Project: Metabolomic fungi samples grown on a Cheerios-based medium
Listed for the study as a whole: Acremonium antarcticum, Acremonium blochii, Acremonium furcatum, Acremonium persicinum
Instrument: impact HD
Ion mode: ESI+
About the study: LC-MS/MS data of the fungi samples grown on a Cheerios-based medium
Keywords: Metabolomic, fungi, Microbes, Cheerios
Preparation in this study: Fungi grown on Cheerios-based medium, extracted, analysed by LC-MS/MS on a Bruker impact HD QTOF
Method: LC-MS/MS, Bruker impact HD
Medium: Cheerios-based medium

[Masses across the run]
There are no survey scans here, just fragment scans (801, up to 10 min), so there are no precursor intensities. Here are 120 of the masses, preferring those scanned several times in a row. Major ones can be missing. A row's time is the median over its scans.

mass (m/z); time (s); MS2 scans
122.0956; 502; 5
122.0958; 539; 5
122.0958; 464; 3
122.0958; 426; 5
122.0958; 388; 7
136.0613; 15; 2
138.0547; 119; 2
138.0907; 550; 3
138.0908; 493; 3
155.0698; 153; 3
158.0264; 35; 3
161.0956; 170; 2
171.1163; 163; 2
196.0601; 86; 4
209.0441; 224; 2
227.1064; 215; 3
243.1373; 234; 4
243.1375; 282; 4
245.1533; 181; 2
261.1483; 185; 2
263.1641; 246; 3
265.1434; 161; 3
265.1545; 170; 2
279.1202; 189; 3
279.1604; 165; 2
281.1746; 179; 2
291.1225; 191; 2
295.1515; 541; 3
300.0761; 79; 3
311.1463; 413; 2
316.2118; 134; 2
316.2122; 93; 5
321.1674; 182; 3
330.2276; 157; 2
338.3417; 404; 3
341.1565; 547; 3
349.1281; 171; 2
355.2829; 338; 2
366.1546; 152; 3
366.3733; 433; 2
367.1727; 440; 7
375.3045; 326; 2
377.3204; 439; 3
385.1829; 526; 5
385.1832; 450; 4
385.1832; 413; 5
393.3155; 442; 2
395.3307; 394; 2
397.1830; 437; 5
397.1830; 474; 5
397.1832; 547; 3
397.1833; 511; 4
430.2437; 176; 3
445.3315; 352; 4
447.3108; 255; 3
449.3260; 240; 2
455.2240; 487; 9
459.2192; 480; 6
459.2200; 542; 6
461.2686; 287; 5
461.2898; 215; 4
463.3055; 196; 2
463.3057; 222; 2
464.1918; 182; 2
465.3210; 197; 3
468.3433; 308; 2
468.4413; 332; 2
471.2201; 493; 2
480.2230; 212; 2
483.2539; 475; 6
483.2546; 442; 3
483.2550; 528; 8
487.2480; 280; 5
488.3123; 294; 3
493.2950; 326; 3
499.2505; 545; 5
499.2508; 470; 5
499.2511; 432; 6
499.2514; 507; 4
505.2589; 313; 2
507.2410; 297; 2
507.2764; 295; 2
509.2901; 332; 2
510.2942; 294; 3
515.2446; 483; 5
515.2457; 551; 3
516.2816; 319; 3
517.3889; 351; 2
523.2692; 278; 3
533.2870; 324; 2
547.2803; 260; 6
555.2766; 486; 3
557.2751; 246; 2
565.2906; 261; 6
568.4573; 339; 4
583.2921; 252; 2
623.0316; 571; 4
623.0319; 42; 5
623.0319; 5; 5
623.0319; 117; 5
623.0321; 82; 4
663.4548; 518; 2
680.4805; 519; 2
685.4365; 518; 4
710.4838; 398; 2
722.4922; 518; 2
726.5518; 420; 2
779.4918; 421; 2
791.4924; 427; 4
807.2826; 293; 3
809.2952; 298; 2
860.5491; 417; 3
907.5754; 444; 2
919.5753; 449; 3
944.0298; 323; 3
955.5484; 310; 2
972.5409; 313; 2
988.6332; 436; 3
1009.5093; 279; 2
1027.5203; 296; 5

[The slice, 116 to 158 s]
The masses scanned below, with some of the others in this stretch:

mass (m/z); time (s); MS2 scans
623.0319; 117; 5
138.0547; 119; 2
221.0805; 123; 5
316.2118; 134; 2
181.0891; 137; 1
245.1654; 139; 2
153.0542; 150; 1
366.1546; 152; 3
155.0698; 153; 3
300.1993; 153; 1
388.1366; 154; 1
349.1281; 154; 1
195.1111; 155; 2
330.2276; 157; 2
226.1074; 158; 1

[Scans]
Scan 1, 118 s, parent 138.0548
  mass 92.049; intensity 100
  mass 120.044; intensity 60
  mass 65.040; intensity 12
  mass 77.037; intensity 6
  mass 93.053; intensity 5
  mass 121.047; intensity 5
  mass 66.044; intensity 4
[M+H]+ of 2-Aminobenzoic acid (C7H7NO2); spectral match. c1cccc(N)c1C(=O)O Could also be 2-Pyridylacetic acid (O=C(O)Cc1ccccn1).
Peaks: 120.044 C7H6NO+ (H2O lost) | 92.049 C6H6N+ (CH2O2 lost) | 65.040 C5H5+ (C2H3NO2 lost)

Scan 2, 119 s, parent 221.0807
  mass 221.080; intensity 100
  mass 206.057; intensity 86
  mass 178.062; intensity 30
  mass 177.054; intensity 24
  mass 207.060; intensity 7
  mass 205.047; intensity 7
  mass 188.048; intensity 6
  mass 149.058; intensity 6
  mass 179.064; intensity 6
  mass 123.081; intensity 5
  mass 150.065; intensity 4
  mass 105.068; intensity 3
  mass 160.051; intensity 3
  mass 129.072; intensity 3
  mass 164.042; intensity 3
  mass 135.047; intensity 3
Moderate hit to Eugenitin, c1c(OC)c(C)c(O)c2c(=O)cc(C)oc12; C12H12O4 as [M+H]+. The formula is firmer than the structure.
Peaks: 221.080 C12H13O4+ (precursor) | 177.054 C10H9O3+ (C2H4O lost) | 149.058 C9H9O2+ (C3H4O2 lost)

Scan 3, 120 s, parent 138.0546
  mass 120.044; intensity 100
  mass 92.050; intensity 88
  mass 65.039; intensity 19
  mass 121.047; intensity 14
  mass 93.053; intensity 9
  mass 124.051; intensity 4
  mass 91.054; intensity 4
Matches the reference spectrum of 2-Aminobenzoic acid. Formula C7H7NO2, ion [M+H]+, structure c1(C(=O)O)ccccc1N.
Peaks: 120.044 C7H6NO+ (H2O lost) | 92.050 C6H6N+ (CH2O2 lost) | 65.039 C5H5+ (C2H3NO2 lost)

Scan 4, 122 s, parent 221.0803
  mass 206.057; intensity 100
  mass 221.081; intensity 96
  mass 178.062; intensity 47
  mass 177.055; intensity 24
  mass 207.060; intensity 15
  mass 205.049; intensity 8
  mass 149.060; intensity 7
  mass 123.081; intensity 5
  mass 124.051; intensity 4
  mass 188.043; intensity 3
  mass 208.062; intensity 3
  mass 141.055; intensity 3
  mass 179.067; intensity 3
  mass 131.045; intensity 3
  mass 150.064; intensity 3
C12H12O4, [M+H]+: Eugenitin or an isomer (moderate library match). COc1cc2oc(C)cc(=O)c2c(O)c1C.
Peaks: 221.081 C12H13O4+ (precursor) | 205.049 C11H9O4+ (CH4 lost) | 177.055 C10H9O3+ (C2H4O lost) | 149.060 C9H9O2+ (C3H4O2 lost)

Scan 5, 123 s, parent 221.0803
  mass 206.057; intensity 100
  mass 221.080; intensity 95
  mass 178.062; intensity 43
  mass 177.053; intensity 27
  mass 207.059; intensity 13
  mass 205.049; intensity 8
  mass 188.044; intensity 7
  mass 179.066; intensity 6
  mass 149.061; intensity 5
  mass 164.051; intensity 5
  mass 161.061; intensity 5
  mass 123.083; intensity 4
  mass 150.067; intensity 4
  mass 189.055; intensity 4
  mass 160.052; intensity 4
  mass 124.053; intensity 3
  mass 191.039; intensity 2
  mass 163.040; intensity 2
[M+H]+ of C12H12O4. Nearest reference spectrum Eugenitin, COc1cc2oc(C)cc(=O)c2c(O)c1C; the fit is partial, so an isomer is as likely.
Peaks: 221.080 C12H13O4+ (precursor) | 205.049 C11H9O4+ (CH4 lost) | 189.055 C11H9O3+ (CH4O lost) | 177.053 C10H9O3+ (C2H4O lost)

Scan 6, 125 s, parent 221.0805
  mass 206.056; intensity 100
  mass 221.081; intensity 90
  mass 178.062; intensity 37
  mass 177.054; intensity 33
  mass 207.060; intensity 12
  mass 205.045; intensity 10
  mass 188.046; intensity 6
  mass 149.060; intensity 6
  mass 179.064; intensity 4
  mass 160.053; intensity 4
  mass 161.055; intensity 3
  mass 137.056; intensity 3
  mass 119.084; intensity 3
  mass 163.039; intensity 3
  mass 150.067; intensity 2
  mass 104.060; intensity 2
The ion is C12H13O4+. Estimated probability 1.00.
Peaks: 221.081 C12H13O4+ (precursor) | 177.054 C10H9O3+ (C2H4O lost) | 149.060 C9H9O2+ (C3H4O2 lost)

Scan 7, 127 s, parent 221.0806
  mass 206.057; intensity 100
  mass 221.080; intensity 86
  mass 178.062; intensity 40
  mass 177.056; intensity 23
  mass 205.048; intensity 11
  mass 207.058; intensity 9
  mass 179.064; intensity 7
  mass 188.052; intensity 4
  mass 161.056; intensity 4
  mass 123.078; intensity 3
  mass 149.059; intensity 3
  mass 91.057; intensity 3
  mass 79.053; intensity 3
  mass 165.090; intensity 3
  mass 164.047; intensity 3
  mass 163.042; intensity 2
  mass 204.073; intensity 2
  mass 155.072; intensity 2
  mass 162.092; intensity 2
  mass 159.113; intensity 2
Formula C12H12O4, ion [M+H]+. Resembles Eugenitin (COc1cc2oc(C)cc(=O)c2c(O)c1C) but not peak for peak; possibly an isomer. Ambiguous: 5,7-Dimethoxy-4-methylcoumarin (COc1cc(OC)c2c(C)cc(=O)oc2c1) fits too.
Peaks: 221.080 C12H13O4+ (precursor) | 205.048 C11H9O4+ (CH4 lost) | 177.056 C10H9O3+ (C2H4O lost) | 149.059 C9H9O2+ (C3H4O2 lost)

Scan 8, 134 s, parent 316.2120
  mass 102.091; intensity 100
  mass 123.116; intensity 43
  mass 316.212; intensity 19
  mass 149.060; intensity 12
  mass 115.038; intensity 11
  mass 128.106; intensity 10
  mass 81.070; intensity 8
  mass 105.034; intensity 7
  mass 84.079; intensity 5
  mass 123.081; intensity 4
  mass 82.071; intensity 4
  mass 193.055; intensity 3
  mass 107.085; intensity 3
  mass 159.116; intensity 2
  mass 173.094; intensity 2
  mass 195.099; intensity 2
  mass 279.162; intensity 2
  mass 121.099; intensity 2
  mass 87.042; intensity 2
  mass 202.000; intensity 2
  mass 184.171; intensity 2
C16H30NO5+; most likely C16H29NO5 as [M+H]+. No structure assigned. Estimated probability 0.87. Class: Fatty Acyls.
Structure candidates for C16H29NO5 [M+H]+, most likely first: 21% COC(=O)CCC(=O)OCCN1C(C)(C)CC(O)CC1(C)C | 6% COC(=O)CCC(=O)OC1CC(C)(C)N(CCO)C(C)(C)C1 (in silico) | 73% other
Peaks: 316.212 C16H30NO5+ (precursor) | 149.060 C9H9O2+ | 128.106 C7H14NO+ | 123.116 C9H15+ | 115.038 C5H7O3+ | 105.034 C7H5O+ | 102.091 C5H12NO+ | 84.079 C5H10N+ | 81.070 C6H9+

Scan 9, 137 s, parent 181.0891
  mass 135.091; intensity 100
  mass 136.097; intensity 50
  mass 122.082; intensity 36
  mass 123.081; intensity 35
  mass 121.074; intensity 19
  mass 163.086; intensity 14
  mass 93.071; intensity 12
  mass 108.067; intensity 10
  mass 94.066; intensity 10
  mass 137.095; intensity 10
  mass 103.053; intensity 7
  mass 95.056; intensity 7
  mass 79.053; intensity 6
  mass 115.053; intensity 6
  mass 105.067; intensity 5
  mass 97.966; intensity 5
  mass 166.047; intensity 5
Unassigned.

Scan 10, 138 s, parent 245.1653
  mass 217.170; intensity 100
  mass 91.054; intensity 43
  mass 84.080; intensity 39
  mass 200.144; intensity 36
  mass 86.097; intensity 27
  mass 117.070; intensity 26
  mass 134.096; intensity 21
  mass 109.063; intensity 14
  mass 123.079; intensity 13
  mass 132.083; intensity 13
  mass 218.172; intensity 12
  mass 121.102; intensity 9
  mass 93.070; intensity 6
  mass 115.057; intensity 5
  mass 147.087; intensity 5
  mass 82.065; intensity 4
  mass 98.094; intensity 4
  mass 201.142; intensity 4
C15H21N2O+; most likely C15H20N2O as [M+H]+. No structure assigned. Estimated probability 0.96. Class: Carboxylic acids and derivatives.
Structure candidates for C15H20N2O [M+H]+, most likely first: 36% Verruculotoxin, OC1=NC(Cc2ccccc2)CN2CCCCC12 | 64% other
Peaks: 217.170 C14H21N2+ (CO lost) | 200.144 C14H18N+ (CH3NO lost) | 134.096 C9H12N+ | 121.102 C9H13+ | 117.070 C9H9+ | 109.063 C7H9O+ | 93.070 C7H9+ | 91.054 C7H7+ | 86.097 C5H12N+ | 84.080 C5H10N+ | 82.065 C5H8N+

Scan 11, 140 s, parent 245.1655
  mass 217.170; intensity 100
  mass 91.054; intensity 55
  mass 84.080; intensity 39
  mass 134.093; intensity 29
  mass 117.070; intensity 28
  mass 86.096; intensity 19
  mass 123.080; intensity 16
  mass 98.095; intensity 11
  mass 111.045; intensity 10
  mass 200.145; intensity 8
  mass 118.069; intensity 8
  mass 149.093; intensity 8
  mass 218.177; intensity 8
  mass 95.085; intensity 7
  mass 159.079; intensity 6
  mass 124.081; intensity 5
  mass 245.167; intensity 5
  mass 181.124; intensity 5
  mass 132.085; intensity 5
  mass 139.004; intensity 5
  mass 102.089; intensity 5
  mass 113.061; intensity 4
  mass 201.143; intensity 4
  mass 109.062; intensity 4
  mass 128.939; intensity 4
C15H21N2O+; most likely C15H20N2O as [M+H]+. No structure assigned. Estimated probability 0.94.
Structure candidates for C15H20N2O [M+H]+, most likely first: 35% Verruculotoxin, OC1=NC(Cc2ccccc2)CN2CCCCC12 | 65% other
Peaks: 217.170 C14H21N2+ (CO lost) | 159.079 C11H11O+ (C4H10N2 lost) | 117.070 C9H9+ | 95.085 C7H11+ | 91.054 C7H7+ | 86.096 C5H12N+ | 84.080 C5H10N+

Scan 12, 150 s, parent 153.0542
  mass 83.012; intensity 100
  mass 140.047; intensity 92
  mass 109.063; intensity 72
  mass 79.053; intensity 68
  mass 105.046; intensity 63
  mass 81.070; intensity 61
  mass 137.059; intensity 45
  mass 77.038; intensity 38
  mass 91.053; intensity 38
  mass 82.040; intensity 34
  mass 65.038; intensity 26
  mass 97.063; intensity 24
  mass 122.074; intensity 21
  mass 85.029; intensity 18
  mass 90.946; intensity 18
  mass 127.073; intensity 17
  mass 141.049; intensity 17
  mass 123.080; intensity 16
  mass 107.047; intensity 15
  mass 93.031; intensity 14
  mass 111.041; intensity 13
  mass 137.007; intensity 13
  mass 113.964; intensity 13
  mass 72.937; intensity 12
The ion is C8H9O3+. Estimated probability 1.00.
Peaks: 109.063 C7H9O+ (CO2 lost) | 91.053 C7H7+ (CH2O3 lost) | 85.029 C4H5O2+ (C4H4O lost) | 83.012 C4H3O2+ (C4H6O lost) | 81.070 C6H9+ (C2O3 lost) | 79.053 C6H7+ (C2H2O3 lost) | 77.038 C6H5+ (C2H4O3 lost) | 65.038 C5H5+ (C3H4O3 lost)

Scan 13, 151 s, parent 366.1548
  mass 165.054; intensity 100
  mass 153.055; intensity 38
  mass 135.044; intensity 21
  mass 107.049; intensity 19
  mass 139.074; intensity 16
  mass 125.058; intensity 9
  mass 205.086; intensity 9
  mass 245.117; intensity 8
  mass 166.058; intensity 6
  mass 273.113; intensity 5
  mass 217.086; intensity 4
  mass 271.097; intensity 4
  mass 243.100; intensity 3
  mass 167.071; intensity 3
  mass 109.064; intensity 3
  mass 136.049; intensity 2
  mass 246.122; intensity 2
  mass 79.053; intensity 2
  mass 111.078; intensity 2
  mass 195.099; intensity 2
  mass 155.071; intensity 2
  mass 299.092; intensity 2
C18H24NO7+; most likely C18H20O7 as [M+NH4]+. No structure assigned. Estimated probability 0.88.
Structure candidates, most likely first: 14% COC1(C)C(O)C(=O)C(C)=C2Oc3c(C)c(O)cc(C)c3C(=O)OC21 as [M+NH4]+ | 5% COC1(C)C(O)C(O)=C(C)C(=O)C1Oc1c(C)c(O)cc(C)c1C(N)=O as [M+H]+ (in silico) | 5% Roseopurpurin C, COC1(C)C(O)C(=O)C(C)=C2OC(=O)c3c(C)cc(O)c(C)c3OC21 as [M+NH4]+ | 76% other
Peaks: 273.113 C16H17O4+ (C2H7NO3 lost) | 245.117 C15H17O3+ | 217.086 C13H13O3+ | 205.086 C12H13O3+ | 165.054 C9H9O3+ | 153.055 C8H9O3+ | 139.074 C8H11O2+ | 135.044 C8H7O2+ | 125.058 C7H9O2+ | 107.049 C7H7O+

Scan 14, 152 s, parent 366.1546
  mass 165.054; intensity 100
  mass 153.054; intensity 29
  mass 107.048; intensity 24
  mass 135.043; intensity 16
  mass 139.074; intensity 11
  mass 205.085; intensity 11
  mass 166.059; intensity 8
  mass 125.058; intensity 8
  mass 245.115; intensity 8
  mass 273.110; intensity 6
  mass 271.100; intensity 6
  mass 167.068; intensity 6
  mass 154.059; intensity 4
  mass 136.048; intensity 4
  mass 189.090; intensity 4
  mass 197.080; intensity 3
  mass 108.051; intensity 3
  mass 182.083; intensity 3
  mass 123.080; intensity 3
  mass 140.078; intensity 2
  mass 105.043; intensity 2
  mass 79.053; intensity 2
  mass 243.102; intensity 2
C18H24NO7+; most likely C18H20O7 as [M+NH4]+. No structure assigned. Estimated probability 0.88.
Structure candidates, most likely first: 14% COC1(C)C(O)C(=O)C(C)=C2Oc3c(C)c(O)cc(C)c3C(=O)OC21 as [M+NH4]+ | 5% COC1(C)C(O)C(O)=C(C)C(=O)C1Oc1c(C)c(O)cc(C)c1C(N)=O as [M+H]+ (in silico) | 5% Roseopurpurin C, COC1(C)C(O)C(=O)C(C)=C2OC(=O)c3c(C)cc(O)c(C)c3OC21 as [M+NH4]+ | 76% other
Peaks: 273.110 C16H17O4+ (C2H7NO3 lost) | 245.115 C15H17O3+ | 205.085 C12H13O3+ | 167.068 C9H11O3+ | 165.054 C9H9O3+ | 153.054 C8H9O3+ | 139.074 C8H11O2+ | 135.043 C8H7O2+ | 125.058 C7H9O2+ | 107.048 C7H7O+

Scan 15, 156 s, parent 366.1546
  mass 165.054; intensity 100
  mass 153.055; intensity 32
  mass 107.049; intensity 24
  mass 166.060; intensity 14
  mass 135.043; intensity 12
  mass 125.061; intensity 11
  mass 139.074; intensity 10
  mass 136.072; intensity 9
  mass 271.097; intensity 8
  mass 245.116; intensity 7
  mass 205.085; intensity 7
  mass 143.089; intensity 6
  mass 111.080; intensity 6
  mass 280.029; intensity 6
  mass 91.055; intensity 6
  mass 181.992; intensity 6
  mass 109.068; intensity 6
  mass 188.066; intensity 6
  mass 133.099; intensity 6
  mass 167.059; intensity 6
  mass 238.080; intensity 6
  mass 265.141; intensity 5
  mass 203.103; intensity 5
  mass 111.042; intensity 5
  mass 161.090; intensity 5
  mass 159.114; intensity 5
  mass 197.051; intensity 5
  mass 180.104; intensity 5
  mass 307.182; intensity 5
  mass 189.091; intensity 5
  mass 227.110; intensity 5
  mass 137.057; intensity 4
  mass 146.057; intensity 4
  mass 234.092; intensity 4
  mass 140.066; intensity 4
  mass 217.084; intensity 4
C18H24NO7+; most likely C18H20O7 as [M+NH4]+. No structure assigned. Estimated probability 0.85.
Structure candidates, most likely first: 14% COC1(C)C(O)C(=O)C(C)=C2Oc3c(C)c(O)cc(C)c3C(=O)OC21 as [M+NH4]+ | 5% COC1(C)C(O)C(O)=C(C)C(=O)C1Oc1c(C)c(O)cc(C)c1C(N)=O as [M+H]+ (in silico) | 5% Roseopurpurin C, COC1(C)C(O)C(=O)C(C)=C2OC(=O)c3c(C)cc(O)c(C)c3OC21 as [M+NH4]+ | 76% other
Peaks: 271.097 C16H15O4+ | 265.141 C15H21O4+ | 245.116 C15H17O3+ | 234.092 C16H12NO+ | 217.084 C13H13O3+ | 205.085 C12H13O3+ | 189.091 C12H13O2+ | 165.054 C9H9O3+ | 153.055 C8H9O3+ | 135.043 C8H7O2+ | 111.080 C7H11O+ | 107.049 C7H7O+

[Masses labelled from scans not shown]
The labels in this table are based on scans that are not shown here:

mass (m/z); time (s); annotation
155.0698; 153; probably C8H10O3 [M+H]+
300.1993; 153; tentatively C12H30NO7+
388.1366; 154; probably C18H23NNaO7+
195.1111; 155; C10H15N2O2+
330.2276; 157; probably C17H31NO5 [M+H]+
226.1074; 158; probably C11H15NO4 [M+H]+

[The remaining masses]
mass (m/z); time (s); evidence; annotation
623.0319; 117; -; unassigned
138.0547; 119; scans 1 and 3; putatively 2-Aminobenzoic acid or an isomer, C7H7NO2 [M+H]+
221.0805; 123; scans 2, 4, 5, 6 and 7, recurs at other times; tentatively Eugenitin or an isomer, C12H12O4 [M+H]+ (perhaps background, or a peak's tail)
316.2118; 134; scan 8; probably C16H29NO5 [M+H]+
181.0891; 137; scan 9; unassigned
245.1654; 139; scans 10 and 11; probably C15H20N2O [M+H]+
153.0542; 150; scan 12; C8H9O3+
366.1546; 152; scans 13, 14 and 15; probably C18H20O7 [M+NH4]+
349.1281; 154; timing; probably [M+H]+ of the molecule that gives 366.1546 (C18H20O7)

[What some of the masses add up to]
- At 152 s, 2 masses probably come from one molecule, C18H20O7: 366.1546 [M+NH4]+ and 349.1281 [M+H]+.